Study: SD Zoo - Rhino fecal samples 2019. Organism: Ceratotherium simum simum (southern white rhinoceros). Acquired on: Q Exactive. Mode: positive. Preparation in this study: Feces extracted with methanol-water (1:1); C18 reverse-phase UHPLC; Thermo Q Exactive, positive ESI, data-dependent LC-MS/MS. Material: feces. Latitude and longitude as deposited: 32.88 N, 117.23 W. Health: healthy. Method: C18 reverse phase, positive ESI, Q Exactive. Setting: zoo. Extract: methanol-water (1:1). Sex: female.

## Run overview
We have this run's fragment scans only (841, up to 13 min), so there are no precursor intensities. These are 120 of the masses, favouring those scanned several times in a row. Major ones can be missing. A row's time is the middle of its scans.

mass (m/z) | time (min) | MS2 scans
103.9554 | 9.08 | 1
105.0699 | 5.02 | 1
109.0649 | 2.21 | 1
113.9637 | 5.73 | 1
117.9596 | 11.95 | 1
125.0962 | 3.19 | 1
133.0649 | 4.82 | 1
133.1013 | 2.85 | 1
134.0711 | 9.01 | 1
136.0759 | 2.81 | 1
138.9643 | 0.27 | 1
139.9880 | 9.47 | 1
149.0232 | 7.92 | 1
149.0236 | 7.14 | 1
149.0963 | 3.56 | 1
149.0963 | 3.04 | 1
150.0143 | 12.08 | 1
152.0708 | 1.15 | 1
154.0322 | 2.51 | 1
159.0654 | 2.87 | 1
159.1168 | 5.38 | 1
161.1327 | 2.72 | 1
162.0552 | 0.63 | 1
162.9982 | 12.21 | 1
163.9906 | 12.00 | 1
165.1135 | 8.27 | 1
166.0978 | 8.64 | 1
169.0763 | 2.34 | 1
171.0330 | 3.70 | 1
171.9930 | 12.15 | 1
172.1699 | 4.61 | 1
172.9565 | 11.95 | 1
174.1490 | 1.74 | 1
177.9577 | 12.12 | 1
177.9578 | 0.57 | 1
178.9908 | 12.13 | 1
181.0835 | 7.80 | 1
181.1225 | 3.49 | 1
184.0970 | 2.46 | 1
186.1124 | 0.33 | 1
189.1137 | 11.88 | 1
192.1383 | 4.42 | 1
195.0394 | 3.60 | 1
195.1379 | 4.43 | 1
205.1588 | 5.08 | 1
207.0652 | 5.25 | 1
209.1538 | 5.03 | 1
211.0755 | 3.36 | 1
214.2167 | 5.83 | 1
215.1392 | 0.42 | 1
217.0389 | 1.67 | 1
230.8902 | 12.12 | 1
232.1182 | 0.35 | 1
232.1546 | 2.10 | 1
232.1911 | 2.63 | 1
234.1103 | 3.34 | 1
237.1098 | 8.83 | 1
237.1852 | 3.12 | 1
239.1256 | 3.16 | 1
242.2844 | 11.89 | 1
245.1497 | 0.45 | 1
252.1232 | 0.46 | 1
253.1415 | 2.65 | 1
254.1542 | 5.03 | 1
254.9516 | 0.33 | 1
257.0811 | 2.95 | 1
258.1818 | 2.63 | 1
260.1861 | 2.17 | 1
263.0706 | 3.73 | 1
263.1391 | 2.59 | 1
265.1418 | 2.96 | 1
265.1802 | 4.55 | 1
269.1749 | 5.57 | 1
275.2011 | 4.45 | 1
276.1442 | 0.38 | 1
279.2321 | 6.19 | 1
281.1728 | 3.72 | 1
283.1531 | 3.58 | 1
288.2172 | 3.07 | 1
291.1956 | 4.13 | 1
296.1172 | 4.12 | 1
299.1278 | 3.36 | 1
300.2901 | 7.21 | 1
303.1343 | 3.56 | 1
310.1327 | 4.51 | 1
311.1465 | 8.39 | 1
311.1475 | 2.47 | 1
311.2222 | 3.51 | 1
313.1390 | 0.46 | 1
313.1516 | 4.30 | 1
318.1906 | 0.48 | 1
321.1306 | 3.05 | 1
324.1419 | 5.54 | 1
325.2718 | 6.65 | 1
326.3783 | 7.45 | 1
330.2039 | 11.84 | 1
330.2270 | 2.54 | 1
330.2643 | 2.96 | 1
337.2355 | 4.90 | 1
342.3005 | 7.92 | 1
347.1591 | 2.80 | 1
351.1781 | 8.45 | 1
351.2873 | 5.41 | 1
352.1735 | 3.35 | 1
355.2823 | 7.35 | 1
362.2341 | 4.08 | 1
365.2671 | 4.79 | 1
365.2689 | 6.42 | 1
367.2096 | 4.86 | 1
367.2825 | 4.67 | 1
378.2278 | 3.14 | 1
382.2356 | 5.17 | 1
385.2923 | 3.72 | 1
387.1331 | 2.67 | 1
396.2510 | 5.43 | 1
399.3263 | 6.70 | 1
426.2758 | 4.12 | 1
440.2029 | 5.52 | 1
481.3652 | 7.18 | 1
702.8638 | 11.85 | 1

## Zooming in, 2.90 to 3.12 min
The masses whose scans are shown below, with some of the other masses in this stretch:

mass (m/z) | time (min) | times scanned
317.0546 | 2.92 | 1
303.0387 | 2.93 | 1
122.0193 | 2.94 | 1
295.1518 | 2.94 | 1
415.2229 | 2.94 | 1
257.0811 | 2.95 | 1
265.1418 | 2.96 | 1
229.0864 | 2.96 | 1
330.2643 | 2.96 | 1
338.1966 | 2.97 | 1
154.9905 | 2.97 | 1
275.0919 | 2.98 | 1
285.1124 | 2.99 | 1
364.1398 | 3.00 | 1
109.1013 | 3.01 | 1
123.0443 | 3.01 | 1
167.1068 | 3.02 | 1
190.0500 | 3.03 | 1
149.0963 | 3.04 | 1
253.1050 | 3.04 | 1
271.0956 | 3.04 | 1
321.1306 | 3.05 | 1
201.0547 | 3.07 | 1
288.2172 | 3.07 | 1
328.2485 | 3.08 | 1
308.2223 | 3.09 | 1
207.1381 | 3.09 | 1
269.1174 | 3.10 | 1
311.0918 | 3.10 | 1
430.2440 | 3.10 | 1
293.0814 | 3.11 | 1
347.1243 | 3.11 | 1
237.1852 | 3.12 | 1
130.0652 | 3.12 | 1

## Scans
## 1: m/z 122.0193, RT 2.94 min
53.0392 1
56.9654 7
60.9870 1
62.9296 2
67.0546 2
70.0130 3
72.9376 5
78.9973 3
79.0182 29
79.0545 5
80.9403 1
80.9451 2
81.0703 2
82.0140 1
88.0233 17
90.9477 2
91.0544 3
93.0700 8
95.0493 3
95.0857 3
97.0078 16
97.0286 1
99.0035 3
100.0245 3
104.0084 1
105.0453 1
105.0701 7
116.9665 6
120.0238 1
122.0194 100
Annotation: No annotation.

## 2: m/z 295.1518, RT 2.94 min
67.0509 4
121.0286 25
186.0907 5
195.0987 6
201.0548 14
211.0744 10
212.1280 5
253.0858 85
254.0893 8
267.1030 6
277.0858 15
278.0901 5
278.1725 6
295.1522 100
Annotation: Best ion formula, uncertain: C14H24NaO5+. A better scan would help confirm this.

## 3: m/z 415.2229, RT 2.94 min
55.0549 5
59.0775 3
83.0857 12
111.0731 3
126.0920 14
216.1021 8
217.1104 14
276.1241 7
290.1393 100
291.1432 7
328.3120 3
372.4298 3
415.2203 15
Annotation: Best ion formula, uncertain: C23H31N2O5+. A better scan would help confirm this.
Fragment ions: 55.0549 C4H7+; 83.0857 C6H11+; 126.0920 C7H12NO+; 216.1021 C13H14NO2+; 217.1104 C13H15NO2+•; 276.1241 C15H18NO4+; 290.1393 C16H20NO4+; 415.2203 C23H31N2O5+ precursor

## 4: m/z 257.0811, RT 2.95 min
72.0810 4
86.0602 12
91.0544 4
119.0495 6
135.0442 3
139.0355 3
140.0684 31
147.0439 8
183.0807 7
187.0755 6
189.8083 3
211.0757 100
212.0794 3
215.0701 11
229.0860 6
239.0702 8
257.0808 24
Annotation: Ion formula C15H13O4+; adduct and structure open.
Fragment ions: 119.0495 C8H7O+; 147.0439 C9H7O2+; 183.0807 C13H11O+ (C2H2O3 lost); 187.0755 C12H11O2+ (C3H2O2 lost); 211.0757 C14H11O2+ (CH2O2 lost); 215.0701 C13H11O3+ (C2H2O lost); 229.0860 C14H13O3+ (CO lost); 239.0702 C15H11O3+ (H2O lost); 257.0808 C15H13O4+ precursor

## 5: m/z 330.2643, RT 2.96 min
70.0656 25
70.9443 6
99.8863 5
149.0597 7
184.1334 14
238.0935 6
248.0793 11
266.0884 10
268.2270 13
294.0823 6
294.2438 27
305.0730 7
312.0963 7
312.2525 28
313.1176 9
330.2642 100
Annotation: Likely formula C18H35NO4 ([M+H]+, ion C18H36NO4+).

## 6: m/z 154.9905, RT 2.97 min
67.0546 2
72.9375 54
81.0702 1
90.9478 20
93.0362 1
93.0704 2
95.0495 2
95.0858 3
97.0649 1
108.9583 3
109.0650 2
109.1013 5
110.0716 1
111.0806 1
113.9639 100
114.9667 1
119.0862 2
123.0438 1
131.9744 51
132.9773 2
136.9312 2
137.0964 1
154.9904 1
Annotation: Reads as inorganic or metal-containing ion.

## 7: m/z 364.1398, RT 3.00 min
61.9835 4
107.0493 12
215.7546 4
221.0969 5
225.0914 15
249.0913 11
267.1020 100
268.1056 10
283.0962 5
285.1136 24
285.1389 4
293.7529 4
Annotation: Likely formula C18H18O7 ([M+NH4]+, ion C18H22NO7+). A better scan would help confirm this.
Fragment ions: 107.0493 C7H7O+; 221.0969 C16H13O+; 225.0914 C15H13O2+; 249.0913 C17H13O2+; 267.1020 C17H15O3+; 283.0962 C17H15O4+
Possible structures for C18H18O7 [M+NH4]+ (probability): Inumakilactone B, C=CC1OC(=O)C=C2C3(C)C4OC4C(O)C4(C)C(=O)OC(C43)C3OC213, p=10%; Icacenone, O=C1CC2C(CC3OC(=O)C4C3C23COC4(O)C(O)C3)c2occc21, p=3%; O=C(O)CCCC1=C(CCCC(=O)O)C(=O)c2c(O)cccc2C1=O, p=3%; something else, p=84%

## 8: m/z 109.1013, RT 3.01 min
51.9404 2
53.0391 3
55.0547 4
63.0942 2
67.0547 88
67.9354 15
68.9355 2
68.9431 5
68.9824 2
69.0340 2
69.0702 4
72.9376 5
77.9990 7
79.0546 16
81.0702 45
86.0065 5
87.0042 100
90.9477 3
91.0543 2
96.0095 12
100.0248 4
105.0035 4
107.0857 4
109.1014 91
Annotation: Ion formula C8H13+; adduct and structure open. A better scan would help confirm this.
Fragment ions: 55.0547 C4H7+ (C4H6 lost); 67.0547 C5H7+ (C3H6 lost); 79.0546 C6H7+ (C2H6 lost); 81.0702 C6H9+ (C2H4 lost); 109.1014 C8H13+ precursor

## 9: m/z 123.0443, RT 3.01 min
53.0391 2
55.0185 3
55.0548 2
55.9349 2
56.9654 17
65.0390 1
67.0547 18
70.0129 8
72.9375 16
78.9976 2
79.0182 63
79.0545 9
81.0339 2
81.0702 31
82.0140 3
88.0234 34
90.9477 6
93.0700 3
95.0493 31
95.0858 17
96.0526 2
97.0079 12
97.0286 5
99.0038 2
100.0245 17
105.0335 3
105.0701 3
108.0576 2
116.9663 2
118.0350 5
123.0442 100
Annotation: Likely formula C7H6O2 ([M+H]+, ion C7H7O2+).

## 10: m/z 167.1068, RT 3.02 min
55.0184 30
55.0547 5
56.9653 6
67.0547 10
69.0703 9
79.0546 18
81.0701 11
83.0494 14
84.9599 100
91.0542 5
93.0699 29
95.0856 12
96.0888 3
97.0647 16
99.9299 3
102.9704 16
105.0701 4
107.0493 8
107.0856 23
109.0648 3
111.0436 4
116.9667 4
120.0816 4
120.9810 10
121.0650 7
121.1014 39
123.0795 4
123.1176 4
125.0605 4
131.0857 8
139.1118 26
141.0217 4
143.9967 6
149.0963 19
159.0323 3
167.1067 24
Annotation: Ion formula C10H15O2+; adduct and structure open.
Fragment ions: 55.0184 C3H3O+; 55.0547 C4H7+; 67.0547 C5H7+; 69.0703 C5H9+ (C5H6O2 lost); 79.0546 C6H7+ (C4H8O2 lost); 81.0701 C6H9+ (C4H6O2 lost); 83.0494 C5H7O+ (C5H8O lost); 91.0542 C7H7+ (C3H8O2 lost); 93.0699 C7H9+ (C3H6O2 lost); 95.0856 C7H11+ (C3H4O2 lost); 97.0647 C6H9O+ (C4H6O lost); 105.0701 C8H9+ (C2H6O2 lost); 107.0493 C7H7O+ (C3H8O lost); 107.0856 C8H11+ (C2H4O2 lost); 111.0436 C6H7O2+ (C4H8 lost); 121.0650 C8H9O+ (C2H6O lost); 121.1014 C9H13+ (CH2O2 lost); 123.1176 C9H15+ (CO2 lost); 125.0605 C7H9O2+ (C3H6 lost); 131.0857 C10H11+ (2 H2O lost); 139.1118 C9H15O+ (CO lost); 149.0963 C10H13O+ (H2O lost); 167.1067 C10H15O2+ precursor

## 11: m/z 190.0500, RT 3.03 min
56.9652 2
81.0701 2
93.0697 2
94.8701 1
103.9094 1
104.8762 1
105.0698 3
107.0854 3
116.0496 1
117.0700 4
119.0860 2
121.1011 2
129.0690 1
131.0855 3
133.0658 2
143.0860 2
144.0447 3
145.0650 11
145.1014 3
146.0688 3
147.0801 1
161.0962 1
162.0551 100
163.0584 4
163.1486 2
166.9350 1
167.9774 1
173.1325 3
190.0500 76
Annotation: [M+H]+ of C10H7NO3; best candidate, uncertain: Kynurenic acid, O=C(O)c1cc(=O)c2ccccc2[nH]1. Class: Quinolines and derivatives.
Fragment ions: 162.0551 C9H8NO2+ (CO lost); 190.0500 C10H8NO3+ precursor
Possible structures for C10H7NO3 [M+H]+ (probability): Kynurenic acid, O=C(O)c1cc(=O)c2ccccc2[nH]1, p=51%; 8-hydroxy-2-quinolinecarboxylic acid, O=C(O)c1ccc2cccc(O)c2n1, p=7%; something else, p=42%

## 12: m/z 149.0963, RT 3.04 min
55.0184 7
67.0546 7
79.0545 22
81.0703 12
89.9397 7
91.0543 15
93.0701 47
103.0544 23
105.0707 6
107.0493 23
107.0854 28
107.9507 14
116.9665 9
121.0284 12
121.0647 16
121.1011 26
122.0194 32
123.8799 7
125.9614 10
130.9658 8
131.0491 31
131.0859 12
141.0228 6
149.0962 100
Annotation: Ion formula C10H13O+; adduct and structure open.
Fragment ions: 55.0184 C3H3O+ (C7H10 lost); 67.0546 C5H7+ (C5H6O lost); 79.0545 C6H7+ (C4H6O lost); 81.0703 C6H9+ (C4H4O lost); 91.0543 C7H7+ (C3H6O lost); 93.0701 C7H9+ (C3H4O lost); 103.0544 C8H7+ (C2H6O lost); 105.0707 C8H9+ (C2H4O lost); 107.0493 C7H7O+ (C3H6 lost); 107.0854 C8H11+ (C2H2O lost); 121.0647 C8H9O+ (C2H4 lost); 121.1011 C9H13+ (CO lost); 131.0859 C10H11+ (H2O lost); 149.0962 C10H13O+ precursor

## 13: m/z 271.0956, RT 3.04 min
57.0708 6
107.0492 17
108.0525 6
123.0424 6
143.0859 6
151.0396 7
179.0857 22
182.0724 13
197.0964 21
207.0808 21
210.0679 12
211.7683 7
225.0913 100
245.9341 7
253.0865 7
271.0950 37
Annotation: Likely formula C16H14O4 ([M+H]+, ion C16H15O4+).
Fragment ions: 57.0708 C4H9+; 107.0492 C7H7O+; 143.0859 C11H11+; 151.0396 C8H7O3+; 179.0857 C14H11+ (C2H4O4 lost); 182.0724 C13H10O+•; 197.0964 C14H13O+ (C2H2O3 lost); 207.0808 C15H11O+ (CH2O2 + H2O lost); 210.0679 C14H10O2+•; 225.0913 C15H13O2+ (CH2O2 lost); 253.0865 C16H13O3+ (H2O lost); 271.0950 C16H15O4+ precursor
Possible structures for C16H14O4 [M+H]+ (probability): 2-(6-hydroxy-9H-xanthen-3-yl)propanoic acid, CC(C(=O)O)c1ccc2c(c1)Oc1cc(O)ccc1C2, p=14%; O=C(O)Cc1cc(O)cc(C=Cc2ccc(O)cc2)c1, p=8%; 2-[3-(3-hydroxybenzoyl)phenyl]propanoic acid, CC(C(=O)O)c1cccc(C(=O)c2cccc(O)c2)c1, p=3%; something else, p=75%

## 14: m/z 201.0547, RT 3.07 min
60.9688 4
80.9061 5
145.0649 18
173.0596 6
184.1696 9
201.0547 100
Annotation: Likely formula C12H8O3 ([M+H]+, ion C12H9O3+).
Fragment ions: 145.0649 C10H9O+ (C2O2 lost); 173.0596 C11H9O2+ (CO lost); 201.0547 C12H9O3+ precursor
Possible structures for C12H8O3 [M+H]+ (probability): 5-Methylangelicin, Cc1cc2occc2c2oc(=O)ccc12, p=14%; 3a,9a-dihydrobenzo[f][1]benzofuran-4,9-dione, O=C1c2ccccc2C(=O)C2OC=CC12, p=8%; 2-methylfuro[3,2-h]chromen-8-one, Cc1cc2ccc3ccc(=O)oc3c2o1, p=5%; something else, p=73%

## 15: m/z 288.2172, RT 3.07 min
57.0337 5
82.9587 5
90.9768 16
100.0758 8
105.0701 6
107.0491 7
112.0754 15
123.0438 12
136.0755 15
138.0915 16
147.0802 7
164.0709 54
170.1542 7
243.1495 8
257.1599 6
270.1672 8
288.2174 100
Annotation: Best ion formula, uncertain: C15H30NO4+.

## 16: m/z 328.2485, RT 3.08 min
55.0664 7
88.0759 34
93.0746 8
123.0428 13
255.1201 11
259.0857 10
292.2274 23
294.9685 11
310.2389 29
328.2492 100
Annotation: Best ion formula, uncertain: C18H34NO4+.
Fragment ions: 88.0759 C4H10NO+; 292.2274 C18H30NO2+ (2 H2O lost); 310.2389 C18H32NO3+ (H2O lost); 328.2492 C18H34NO4+ precursor
Possible structures for C18H33NO4 [M+H]+ (probability): 14-morpholin-4-yl-14-oxotetradecanoic acid, O=C(O)CCCCCCCCCCCCC(=O)N1CCOCC1, p=34%; something else, p=66%

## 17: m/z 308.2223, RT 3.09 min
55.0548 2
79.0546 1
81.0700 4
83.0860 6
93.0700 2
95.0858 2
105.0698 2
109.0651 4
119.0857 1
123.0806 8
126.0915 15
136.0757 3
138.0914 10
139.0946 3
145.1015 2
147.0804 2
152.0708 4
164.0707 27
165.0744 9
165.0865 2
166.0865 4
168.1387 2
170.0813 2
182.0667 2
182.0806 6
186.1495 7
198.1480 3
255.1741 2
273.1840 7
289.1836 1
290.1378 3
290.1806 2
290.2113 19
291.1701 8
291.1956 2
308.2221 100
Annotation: Ion formula C18H30NO3+; adduct and structure open.
Fragment ions: 55.0548 C4H7+; 79.0546 C6H7+; 81.0700 C6H9+; 83.0860 C6H11+; 93.0700 C7H9+; 95.0858 C7H11+; 105.0698 C8H9+; 109.0651 C7H9O+; 119.0857 C9H11+; 123.0806 C8H11O+; 126.0915 C7H12NO+; 136.0757 C8H10NO+; 138.0914 C8H12NO+; 145.1015 C11H13+; 147.0804 C10H11O+; 152.0708 C8H10NO2+; 164.0707 C9H10NO2+; 166.0865 C9H12NO2+; 168.1387 C10H18NO+; 170.0813 C8H12NO3+; 182.0806 C9H12NO3+; 186.1495 C10H20NO2+; 255.1741 C18H23O+ (2 H2O + NH3 lost); 290.2113 C18H28NO2+ (H2O lost); 291.1956 C18H27O3+ (NH3 lost); 308.2221 C18H30NO3+ precursor

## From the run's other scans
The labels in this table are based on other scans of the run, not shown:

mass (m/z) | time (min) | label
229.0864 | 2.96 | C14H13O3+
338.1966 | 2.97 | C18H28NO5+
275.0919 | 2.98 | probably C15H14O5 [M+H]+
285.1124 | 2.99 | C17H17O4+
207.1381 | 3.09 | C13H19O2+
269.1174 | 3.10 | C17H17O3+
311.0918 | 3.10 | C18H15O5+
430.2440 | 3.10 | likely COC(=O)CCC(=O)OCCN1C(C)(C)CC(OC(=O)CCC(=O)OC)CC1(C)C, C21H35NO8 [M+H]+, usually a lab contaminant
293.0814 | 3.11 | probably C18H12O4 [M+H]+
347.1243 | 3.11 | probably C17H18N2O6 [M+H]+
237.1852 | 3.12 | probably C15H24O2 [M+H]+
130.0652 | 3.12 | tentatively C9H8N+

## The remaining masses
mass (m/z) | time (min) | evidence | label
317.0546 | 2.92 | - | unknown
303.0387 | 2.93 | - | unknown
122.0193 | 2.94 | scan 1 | unknown
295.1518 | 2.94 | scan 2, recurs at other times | tentatively C14H24NaO5+ (perhaps background, or a peak's tail)
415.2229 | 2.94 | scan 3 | tentatively C23H31N2O5+
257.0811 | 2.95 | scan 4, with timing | probably [M+H-H2O]+ of the molecule that gives 275.0919 (C15H14O5)
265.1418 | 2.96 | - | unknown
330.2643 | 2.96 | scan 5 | probably C18H35NO4 [M+H]+
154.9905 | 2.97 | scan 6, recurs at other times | probably an inorganic or metal-containing ion (perhaps background, or a peak's tail)
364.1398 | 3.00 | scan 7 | probably C18H18O7 [M+NH4]+
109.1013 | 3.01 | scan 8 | probably C8H13+
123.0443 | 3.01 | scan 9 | probably C7H6O2 [M+H]+
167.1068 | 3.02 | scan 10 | C10H15O2+
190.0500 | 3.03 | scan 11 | tentatively Kynurenic acid, C10H7NO3 [M+H]+
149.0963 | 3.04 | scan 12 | C10H13O+
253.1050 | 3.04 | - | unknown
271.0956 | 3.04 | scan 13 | probably C16H14O4 [M+H]+
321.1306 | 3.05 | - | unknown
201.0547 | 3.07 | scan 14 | probably C12H8O3 [M+H]+
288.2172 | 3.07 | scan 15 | tentatively C15H30NO4+
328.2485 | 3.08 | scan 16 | tentatively C18H34NO4+
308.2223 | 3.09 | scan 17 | C18H30NO3+

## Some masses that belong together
- At 2.98 min, 2 masses probably come from one molecule, C15H14O5: 275.0919 [M+H]+ and 257.0811 [M+H-H2O]+.